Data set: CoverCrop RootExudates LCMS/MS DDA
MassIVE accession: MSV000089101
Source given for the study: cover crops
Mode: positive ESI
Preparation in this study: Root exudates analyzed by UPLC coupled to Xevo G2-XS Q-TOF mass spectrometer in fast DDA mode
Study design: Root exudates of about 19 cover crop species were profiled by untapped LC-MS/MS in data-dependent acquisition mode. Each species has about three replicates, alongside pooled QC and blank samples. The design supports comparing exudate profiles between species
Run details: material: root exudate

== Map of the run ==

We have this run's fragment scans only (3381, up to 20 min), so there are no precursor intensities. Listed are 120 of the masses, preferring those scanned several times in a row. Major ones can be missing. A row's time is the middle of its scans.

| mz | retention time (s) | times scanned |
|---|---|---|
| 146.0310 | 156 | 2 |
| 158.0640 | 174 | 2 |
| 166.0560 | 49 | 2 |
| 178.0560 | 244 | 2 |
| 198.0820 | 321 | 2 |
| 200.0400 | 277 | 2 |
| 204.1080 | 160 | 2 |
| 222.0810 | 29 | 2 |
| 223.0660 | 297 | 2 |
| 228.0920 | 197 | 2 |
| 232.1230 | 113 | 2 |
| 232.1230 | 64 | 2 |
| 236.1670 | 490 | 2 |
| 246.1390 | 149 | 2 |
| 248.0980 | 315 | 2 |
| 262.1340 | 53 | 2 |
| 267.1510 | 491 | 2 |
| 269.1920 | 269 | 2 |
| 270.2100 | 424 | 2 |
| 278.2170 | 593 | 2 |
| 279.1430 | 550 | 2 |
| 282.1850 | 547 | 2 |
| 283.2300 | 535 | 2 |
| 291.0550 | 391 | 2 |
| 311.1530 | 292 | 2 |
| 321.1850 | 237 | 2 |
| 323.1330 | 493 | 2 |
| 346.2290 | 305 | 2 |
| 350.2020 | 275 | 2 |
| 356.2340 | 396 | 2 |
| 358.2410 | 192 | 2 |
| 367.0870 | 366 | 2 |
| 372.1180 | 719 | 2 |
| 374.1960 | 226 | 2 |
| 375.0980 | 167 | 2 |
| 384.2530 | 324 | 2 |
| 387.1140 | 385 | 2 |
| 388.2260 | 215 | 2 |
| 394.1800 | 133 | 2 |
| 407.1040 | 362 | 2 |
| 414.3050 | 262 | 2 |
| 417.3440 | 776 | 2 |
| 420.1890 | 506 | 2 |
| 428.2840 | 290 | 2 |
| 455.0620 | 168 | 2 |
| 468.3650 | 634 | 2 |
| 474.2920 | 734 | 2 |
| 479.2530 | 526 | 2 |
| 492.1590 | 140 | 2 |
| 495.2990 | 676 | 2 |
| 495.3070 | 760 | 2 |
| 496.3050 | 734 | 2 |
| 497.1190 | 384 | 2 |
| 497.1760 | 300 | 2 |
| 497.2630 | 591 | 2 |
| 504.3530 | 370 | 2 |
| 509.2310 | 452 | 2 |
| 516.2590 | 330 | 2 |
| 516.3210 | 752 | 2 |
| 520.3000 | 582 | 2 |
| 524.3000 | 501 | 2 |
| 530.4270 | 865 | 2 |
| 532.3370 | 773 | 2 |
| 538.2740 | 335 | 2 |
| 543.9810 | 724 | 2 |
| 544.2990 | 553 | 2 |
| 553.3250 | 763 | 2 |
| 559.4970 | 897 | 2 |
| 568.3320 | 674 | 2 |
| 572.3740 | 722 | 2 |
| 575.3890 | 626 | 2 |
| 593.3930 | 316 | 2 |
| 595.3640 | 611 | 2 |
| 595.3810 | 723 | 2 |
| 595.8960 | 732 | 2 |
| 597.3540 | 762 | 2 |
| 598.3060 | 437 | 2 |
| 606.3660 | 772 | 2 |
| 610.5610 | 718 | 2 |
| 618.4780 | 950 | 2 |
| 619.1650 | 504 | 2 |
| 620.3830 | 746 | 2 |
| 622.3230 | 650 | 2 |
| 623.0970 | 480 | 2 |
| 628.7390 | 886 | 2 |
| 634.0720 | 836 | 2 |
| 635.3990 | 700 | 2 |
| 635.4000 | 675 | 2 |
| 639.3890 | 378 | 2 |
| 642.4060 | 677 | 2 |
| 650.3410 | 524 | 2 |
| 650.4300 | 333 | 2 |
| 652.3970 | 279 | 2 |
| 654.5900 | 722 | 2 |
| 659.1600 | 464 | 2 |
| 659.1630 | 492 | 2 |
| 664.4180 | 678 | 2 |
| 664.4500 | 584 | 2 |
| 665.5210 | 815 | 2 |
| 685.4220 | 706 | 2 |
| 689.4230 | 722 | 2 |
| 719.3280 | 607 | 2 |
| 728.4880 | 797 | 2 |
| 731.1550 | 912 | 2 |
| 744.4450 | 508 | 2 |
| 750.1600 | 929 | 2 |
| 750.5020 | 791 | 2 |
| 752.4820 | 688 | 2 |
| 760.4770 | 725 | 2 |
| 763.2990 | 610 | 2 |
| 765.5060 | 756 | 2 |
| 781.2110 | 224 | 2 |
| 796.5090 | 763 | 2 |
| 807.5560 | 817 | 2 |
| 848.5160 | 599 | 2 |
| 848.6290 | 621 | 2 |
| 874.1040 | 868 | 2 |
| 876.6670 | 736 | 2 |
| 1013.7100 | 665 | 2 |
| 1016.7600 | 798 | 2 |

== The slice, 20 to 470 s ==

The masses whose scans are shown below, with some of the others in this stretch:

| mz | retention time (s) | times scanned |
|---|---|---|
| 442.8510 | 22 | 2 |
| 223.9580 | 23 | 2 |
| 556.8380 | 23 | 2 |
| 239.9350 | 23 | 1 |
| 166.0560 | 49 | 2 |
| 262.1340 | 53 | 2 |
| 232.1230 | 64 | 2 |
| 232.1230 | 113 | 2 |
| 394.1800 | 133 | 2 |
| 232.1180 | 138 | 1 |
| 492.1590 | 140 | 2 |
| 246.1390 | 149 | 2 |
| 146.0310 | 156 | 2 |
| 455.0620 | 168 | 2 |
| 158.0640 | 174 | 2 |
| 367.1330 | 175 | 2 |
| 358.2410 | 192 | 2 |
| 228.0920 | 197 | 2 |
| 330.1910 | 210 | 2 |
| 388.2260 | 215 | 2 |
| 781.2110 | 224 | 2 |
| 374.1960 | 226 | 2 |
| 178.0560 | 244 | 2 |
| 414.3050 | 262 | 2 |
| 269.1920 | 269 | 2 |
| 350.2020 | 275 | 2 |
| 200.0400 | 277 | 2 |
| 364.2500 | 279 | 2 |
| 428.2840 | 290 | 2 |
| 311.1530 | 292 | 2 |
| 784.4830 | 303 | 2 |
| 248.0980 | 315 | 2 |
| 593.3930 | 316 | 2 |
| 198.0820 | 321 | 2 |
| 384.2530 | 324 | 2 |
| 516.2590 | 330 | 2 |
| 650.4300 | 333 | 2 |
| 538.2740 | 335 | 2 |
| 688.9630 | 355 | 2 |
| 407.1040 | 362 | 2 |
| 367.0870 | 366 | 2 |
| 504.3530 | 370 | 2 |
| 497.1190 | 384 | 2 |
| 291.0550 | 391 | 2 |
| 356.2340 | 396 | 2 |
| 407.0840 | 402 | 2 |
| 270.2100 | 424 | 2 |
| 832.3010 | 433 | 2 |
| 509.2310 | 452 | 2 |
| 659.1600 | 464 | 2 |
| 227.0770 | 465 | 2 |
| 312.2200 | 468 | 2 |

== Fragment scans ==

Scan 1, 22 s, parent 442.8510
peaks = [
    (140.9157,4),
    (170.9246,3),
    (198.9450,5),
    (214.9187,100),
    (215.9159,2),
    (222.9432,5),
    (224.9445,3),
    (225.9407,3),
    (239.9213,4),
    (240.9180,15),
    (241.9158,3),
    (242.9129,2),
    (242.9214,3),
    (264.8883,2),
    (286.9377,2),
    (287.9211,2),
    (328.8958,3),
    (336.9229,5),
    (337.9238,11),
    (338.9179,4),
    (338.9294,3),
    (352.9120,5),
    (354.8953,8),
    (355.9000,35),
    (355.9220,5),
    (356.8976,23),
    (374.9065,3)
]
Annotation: Likely inorganic or metal-containing ion.

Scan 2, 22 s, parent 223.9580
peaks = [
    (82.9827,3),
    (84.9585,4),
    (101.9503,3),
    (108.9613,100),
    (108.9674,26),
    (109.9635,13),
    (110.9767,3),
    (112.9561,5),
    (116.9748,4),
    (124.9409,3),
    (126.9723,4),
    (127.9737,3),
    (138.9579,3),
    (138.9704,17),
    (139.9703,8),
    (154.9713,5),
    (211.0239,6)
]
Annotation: Likely inorganic or metal-containing ion.

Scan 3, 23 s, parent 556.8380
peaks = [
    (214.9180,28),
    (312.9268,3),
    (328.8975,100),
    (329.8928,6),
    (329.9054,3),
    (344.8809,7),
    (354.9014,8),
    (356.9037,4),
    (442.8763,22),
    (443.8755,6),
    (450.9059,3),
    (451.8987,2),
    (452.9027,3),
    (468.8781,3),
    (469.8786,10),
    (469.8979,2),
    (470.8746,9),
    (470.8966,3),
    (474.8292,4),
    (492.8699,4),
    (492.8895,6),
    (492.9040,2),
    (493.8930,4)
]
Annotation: Likely inorganic or metal-containing ion.

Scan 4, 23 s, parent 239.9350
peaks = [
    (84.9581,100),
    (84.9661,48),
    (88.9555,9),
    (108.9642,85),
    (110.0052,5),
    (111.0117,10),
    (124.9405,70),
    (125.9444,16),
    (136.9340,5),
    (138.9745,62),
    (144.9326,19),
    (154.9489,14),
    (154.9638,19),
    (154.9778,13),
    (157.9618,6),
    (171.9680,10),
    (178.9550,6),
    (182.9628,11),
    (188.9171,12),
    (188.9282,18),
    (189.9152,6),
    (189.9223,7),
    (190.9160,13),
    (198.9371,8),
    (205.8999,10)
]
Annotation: Likely inorganic or metal-containing ion.

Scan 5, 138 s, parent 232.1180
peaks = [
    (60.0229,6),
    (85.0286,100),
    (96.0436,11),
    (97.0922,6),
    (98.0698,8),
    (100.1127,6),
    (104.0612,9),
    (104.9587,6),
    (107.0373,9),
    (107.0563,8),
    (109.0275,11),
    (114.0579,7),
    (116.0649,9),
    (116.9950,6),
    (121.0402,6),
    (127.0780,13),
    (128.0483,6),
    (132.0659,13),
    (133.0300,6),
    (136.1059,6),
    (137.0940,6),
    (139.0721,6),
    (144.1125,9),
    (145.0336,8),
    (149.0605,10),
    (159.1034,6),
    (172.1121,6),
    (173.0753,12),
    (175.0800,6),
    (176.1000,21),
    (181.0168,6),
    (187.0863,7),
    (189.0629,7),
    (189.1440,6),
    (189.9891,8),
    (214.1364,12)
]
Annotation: Ion formula probably C10H18NO5+.
Peak assignments: m/z 85.0286 C4H5O2+; m/z 96.0436 C5H6NO+; m/z 100.1127 C6H14N+; m/z 109.0275 C6H5O2+; m/z 128.0483 C9H6N+; m/z 132.0659 C5H10NO3+; m/z 149.0605 C9H9O2+

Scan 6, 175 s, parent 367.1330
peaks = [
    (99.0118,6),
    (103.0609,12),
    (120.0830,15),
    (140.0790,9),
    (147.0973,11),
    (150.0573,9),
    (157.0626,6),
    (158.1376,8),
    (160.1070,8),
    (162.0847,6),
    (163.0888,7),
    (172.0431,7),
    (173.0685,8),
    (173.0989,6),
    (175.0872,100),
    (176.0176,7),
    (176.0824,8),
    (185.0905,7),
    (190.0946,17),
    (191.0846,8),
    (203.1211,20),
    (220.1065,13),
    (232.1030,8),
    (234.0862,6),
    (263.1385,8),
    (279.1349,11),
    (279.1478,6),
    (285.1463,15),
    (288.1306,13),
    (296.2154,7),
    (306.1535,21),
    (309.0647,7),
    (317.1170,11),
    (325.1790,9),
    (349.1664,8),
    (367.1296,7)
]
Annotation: Ion formula probably C18H19N6OS+.
Structure candidates for C18H18N6OS [M+H]+, most likely first: Cn1c(=O)n(C)c2cc(CNn3c(-c4ccccc4)n[nH]c3=S)ccc21: 38%; other: 62%
Peak assignments: m/z 175.0872 C10H11N2O+; m/z 176.0176 C9H6NOS+; m/z 176.0824 C9H10N3O+; m/z 279.1349 C15H15N6+ (C3H4OS lost); m/z 285.1463 C14H17N6O+ (C4H2S lost); m/z 367.1296 C18H19N6OS+ precursor

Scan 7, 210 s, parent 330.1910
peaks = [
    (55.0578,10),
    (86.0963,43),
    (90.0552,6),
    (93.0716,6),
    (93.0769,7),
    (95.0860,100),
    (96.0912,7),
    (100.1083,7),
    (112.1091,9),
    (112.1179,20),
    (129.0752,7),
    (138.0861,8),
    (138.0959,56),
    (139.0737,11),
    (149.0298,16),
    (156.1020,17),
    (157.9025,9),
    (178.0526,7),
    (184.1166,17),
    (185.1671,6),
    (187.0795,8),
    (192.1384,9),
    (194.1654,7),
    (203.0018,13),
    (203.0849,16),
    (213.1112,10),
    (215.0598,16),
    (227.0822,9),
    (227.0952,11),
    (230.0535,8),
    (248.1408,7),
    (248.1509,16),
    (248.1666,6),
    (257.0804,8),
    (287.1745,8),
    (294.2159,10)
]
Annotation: Ion formula probably C16H28NO6+.

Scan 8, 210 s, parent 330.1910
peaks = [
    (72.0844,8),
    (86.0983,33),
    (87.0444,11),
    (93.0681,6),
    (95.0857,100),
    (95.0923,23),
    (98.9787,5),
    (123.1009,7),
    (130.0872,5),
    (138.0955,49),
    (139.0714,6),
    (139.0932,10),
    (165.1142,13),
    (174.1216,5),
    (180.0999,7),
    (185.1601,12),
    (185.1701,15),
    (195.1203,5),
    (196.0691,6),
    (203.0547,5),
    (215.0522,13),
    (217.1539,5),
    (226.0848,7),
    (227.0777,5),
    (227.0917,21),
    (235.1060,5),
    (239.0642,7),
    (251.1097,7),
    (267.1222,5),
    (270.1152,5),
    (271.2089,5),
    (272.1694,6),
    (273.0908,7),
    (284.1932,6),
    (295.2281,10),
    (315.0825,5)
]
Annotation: Ion formula probably C16H28NO6+.

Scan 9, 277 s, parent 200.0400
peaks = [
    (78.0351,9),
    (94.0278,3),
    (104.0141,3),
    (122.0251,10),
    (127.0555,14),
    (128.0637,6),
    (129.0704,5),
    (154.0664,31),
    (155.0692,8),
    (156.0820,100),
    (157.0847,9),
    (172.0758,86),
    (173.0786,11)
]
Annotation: Likely calcium adduct ion: CaC5H12N4S+.

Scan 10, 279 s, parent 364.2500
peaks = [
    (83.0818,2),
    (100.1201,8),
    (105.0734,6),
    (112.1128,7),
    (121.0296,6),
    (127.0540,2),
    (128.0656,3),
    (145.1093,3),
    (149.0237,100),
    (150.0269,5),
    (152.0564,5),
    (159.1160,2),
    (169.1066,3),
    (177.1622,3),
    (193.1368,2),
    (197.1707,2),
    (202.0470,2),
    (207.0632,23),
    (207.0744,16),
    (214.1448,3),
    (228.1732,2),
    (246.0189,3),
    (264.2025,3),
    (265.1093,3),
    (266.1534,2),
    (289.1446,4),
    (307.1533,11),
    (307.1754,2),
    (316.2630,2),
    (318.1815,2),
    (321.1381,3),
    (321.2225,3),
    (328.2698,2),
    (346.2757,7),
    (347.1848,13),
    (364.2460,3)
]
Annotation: Ion formula probably C21H34NO4+.
Peak assignments: m/z 112.1128 C7H14N+; m/z 121.0296 C7H5O2+; m/z 149.0237 C8H5O3+; m/z 207.0632 C11H11O4+; m/z 364.2460 C21H34NO4+ precursor

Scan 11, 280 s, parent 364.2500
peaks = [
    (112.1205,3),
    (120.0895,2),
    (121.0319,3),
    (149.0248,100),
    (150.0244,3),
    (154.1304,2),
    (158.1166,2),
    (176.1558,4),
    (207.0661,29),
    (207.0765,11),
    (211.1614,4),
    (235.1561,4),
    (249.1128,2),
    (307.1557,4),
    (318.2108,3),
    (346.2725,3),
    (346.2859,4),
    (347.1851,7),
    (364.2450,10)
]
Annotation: Ion formula probably C21H34NO4+.
Peak assignments: m/z 149.0248 C8H5O3+; m/z 207.0661 C11H11O4+; m/z 364.2450 C21H34NO4+ precursor

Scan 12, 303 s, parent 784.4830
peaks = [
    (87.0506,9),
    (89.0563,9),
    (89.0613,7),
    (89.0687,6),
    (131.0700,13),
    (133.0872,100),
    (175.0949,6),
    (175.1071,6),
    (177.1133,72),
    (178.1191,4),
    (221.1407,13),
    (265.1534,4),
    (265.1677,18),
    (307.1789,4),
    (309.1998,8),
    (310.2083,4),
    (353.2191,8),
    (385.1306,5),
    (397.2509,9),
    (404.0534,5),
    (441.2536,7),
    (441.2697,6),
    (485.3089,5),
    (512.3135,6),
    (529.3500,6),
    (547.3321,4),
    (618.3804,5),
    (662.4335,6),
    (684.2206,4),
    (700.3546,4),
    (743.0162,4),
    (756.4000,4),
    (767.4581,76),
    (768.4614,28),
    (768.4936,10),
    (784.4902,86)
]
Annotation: Ion formula probably C34H74NO18+.
Peak assignments: m/z 89.0613 C4H9O2+; m/z 131.0700 C6H11O3+; m/z 133.0872 C6H13O3+; m/z 175.0949 C8H15O4+; m/z 177.1133 C8H17O4+; m/z 353.2191 C16H33O8+; m/z 397.2509 C29H33O+; m/z 662.4335 C30H64NO14+; m/z 767.4581 C34H71O18+ (NH3 lost); m/z 784.4902 C34H74NO18+ precursor

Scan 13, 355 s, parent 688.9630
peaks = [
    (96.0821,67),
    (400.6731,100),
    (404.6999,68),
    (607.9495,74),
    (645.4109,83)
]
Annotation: Likely inorganic or metal-containing ion.

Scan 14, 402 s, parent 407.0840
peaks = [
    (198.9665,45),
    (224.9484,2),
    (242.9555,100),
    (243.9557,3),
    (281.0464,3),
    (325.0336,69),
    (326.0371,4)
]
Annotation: Likely inorganic or metal-containing ion.

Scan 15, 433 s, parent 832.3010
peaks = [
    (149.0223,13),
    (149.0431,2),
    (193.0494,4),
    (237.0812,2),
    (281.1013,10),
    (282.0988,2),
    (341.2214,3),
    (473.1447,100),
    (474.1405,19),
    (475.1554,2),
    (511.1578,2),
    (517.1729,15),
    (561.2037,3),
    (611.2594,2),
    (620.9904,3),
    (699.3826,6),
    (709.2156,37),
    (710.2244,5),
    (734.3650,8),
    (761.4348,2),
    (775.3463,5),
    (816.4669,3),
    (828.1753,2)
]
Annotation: Ion formula probably C40H50NO18+.
Peak assignments: m/z 149.0223 C8H5O3+; m/z 281.1013 C14H17O6+; m/z 473.1447 C24H25O10+; m/z 474.1405 C23H24NO10+; m/z 710.2244 C32H40NO17+

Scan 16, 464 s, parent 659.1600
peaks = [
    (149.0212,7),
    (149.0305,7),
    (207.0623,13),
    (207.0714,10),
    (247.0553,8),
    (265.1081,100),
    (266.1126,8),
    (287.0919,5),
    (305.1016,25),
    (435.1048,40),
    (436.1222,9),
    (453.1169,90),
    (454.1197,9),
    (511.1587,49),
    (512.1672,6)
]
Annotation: Ion formula probably C29H32NaO16+.
Peak assignments: m/z 149.0212 C6H6NaO3+; m/z 207.0623 C9H12NaO4+; m/z 265.1081 C14H17O5+; m/z 287.0919 C16H15O5+

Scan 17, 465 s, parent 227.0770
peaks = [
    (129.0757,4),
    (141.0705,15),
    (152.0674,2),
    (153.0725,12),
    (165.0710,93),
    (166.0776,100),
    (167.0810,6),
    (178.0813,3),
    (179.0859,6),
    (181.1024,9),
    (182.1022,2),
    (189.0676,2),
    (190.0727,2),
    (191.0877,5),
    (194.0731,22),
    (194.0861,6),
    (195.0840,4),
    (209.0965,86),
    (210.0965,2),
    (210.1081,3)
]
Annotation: Likely calcium adduct ion: CaC13H15O+.

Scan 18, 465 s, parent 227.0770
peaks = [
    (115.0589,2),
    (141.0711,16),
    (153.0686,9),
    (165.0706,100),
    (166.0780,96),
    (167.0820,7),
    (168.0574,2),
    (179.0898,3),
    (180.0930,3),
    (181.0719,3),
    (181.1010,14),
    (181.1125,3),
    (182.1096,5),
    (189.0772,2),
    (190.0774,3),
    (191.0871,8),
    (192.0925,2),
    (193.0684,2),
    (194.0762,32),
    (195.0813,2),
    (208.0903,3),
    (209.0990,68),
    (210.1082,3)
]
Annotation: Likely calcium adduct ion: CaC13H15O+.

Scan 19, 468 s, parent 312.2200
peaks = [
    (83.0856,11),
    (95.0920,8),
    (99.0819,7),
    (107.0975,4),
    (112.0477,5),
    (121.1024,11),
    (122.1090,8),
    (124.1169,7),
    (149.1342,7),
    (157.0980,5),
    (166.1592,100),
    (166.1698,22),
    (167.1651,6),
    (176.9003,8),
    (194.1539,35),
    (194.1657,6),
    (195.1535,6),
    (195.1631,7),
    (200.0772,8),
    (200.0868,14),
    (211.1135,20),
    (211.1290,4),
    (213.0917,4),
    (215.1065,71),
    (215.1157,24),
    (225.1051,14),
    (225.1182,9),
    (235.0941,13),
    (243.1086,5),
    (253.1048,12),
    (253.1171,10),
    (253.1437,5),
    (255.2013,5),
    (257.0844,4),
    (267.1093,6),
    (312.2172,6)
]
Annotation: Ion formula probably C17H30NO4+. This ion alone may not settle the call.
Peak assignments: m/z 83.0856 C6H11+; m/z 99.0819 C6H11O+; m/z 121.1024 C9H13+; m/z 166.1592 C11H20N+; m/z 194.1539 C12H20NO+; m/z 253.1437 C14H21O4+ (C3H9N lost); m/z 312.2172 C17H30NO4+ precursor

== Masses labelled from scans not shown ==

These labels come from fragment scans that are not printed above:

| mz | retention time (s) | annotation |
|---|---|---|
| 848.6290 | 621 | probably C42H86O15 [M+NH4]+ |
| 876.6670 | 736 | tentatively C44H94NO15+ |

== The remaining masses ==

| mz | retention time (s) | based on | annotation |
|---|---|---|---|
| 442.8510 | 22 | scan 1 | probably an inorganic or metal-containing ion |
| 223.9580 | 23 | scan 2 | probably an inorganic or metal-containing ion |
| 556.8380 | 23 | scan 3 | probably an inorganic or metal-containing ion |
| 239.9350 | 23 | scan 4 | probably an inorganic or metal-containing ion |
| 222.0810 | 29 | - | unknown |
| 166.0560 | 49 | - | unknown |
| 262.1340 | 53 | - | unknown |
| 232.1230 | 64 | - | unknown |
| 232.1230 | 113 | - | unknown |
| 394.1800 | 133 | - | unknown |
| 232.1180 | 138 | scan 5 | tentatively C10H18NO5+ |
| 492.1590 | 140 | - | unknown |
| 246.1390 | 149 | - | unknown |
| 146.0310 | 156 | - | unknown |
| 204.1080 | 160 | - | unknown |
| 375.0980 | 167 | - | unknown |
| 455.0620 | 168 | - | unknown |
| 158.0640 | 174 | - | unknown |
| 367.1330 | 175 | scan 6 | tentatively C18H19N6OS+ |
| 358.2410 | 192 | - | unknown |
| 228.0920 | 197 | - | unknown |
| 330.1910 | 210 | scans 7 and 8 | tentatively C16H28NO6+ |
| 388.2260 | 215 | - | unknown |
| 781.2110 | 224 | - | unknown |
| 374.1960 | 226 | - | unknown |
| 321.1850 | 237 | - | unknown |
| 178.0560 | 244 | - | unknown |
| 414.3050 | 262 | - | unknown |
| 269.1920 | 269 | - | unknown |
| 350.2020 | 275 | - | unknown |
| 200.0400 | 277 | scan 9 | probably a calcium adduct ion |
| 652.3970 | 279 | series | likely an ethoxylated polymer, in a series with steps of C2H4O |
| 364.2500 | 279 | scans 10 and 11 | tentatively C21H34NO4+ |
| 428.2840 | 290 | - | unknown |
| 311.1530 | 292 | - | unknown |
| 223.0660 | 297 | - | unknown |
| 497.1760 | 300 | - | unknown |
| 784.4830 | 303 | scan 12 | tentatively C34H74NO18+, in a PEG-type series, so probably a contaminant |
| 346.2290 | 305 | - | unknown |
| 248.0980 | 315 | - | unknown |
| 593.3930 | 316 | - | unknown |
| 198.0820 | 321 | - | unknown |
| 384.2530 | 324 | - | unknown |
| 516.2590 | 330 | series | likely an ethoxylated polymer, in a series with steps of C2H4O |
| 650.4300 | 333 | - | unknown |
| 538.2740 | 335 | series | likely an ethoxylated polymer, in a series with steps of C2H4O |
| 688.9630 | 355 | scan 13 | probably an inorganic or metal-containing ion |
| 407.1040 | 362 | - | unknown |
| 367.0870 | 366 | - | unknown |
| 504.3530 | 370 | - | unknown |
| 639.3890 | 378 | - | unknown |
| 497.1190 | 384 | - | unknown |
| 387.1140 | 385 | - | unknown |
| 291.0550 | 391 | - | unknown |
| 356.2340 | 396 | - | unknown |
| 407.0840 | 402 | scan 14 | probably an inorganic or metal-containing ion |
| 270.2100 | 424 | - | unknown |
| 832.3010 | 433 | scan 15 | tentatively C40H50NO18+ |
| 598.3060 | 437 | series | likely an ethoxylated polymer, in a series with steps of C2H4O |
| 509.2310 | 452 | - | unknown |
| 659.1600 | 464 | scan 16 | tentatively C29H32NaO16+ |
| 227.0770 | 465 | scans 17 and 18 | probably a calcium adduct ion |
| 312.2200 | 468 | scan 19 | tentatively C17H30NO4+ |
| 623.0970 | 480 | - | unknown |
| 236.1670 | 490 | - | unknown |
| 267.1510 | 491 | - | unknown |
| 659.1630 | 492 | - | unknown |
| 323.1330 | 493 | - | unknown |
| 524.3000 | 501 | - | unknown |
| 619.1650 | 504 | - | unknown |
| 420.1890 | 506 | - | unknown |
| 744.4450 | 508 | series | likely an ethoxylated polymer, in a series with steps of C2H4O |
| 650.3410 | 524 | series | likely an ethoxylated polymer, in a series with steps of C2H4O |
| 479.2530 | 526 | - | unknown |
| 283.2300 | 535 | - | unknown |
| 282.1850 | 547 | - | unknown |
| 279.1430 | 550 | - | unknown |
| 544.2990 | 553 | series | likely an ethoxylated polymer, in a series with steps of C2H4O |
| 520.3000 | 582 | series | likely an ethoxylated polymer, in a series with steps of C2H4O |
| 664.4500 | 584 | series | likely an ethoxylated polymer, in a series with steps of C2H4O |
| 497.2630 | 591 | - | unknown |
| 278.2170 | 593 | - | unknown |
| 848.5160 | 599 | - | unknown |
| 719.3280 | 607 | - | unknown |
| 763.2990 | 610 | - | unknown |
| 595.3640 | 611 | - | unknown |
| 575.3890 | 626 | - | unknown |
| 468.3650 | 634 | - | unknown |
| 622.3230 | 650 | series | likely an ethoxylated polymer, in a series with steps of C2H4O |
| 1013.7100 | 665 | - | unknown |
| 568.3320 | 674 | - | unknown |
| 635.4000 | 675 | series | likely an ethoxylated polymer, in a series with steps of C2H4O |
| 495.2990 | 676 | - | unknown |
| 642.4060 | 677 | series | likely an ethoxylated polymer, in a series with steps of C2H4O |
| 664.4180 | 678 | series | likely an ethoxylated polymer, in a series with steps of C2H4O |
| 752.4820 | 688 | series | likely an ethoxylated polymer, in a series with steps of C2H4O |
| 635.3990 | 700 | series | likely an ethoxylated polymer, in a series with steps of C2H4O |
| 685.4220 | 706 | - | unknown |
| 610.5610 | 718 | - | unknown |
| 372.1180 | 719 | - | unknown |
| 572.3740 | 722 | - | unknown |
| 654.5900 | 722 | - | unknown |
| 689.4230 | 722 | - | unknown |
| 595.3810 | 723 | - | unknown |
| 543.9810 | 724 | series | likely an ethoxylated polymer, in a series with steps of C2H4O |
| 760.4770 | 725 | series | likely an ethoxylated polymer, in a series with steps of C2H4O |
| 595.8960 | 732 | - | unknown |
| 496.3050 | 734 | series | likely an ethoxylated polymer, in a series with steps of C2H4O |
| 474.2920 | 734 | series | likely an ethoxylated polymer, in a series with steps of C2H4O |
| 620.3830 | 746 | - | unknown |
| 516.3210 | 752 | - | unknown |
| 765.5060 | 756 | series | likely an ethoxylated polymer, in a series with steps of C2H4O |
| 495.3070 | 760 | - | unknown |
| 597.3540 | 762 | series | likely an ethoxylated polymer, in a series with steps of C2H4O |
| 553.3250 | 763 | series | likely an ethoxylated polymer, in a series with steps of C2H4O |
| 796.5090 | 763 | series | likely an ethoxylated polymer, in a series with steps of C2H4O |
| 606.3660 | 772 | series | likely an ethoxylated polymer, in a series with steps of C2H4O |
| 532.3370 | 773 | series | likely an ethoxylated polymer, in a series with steps of C2H4O |
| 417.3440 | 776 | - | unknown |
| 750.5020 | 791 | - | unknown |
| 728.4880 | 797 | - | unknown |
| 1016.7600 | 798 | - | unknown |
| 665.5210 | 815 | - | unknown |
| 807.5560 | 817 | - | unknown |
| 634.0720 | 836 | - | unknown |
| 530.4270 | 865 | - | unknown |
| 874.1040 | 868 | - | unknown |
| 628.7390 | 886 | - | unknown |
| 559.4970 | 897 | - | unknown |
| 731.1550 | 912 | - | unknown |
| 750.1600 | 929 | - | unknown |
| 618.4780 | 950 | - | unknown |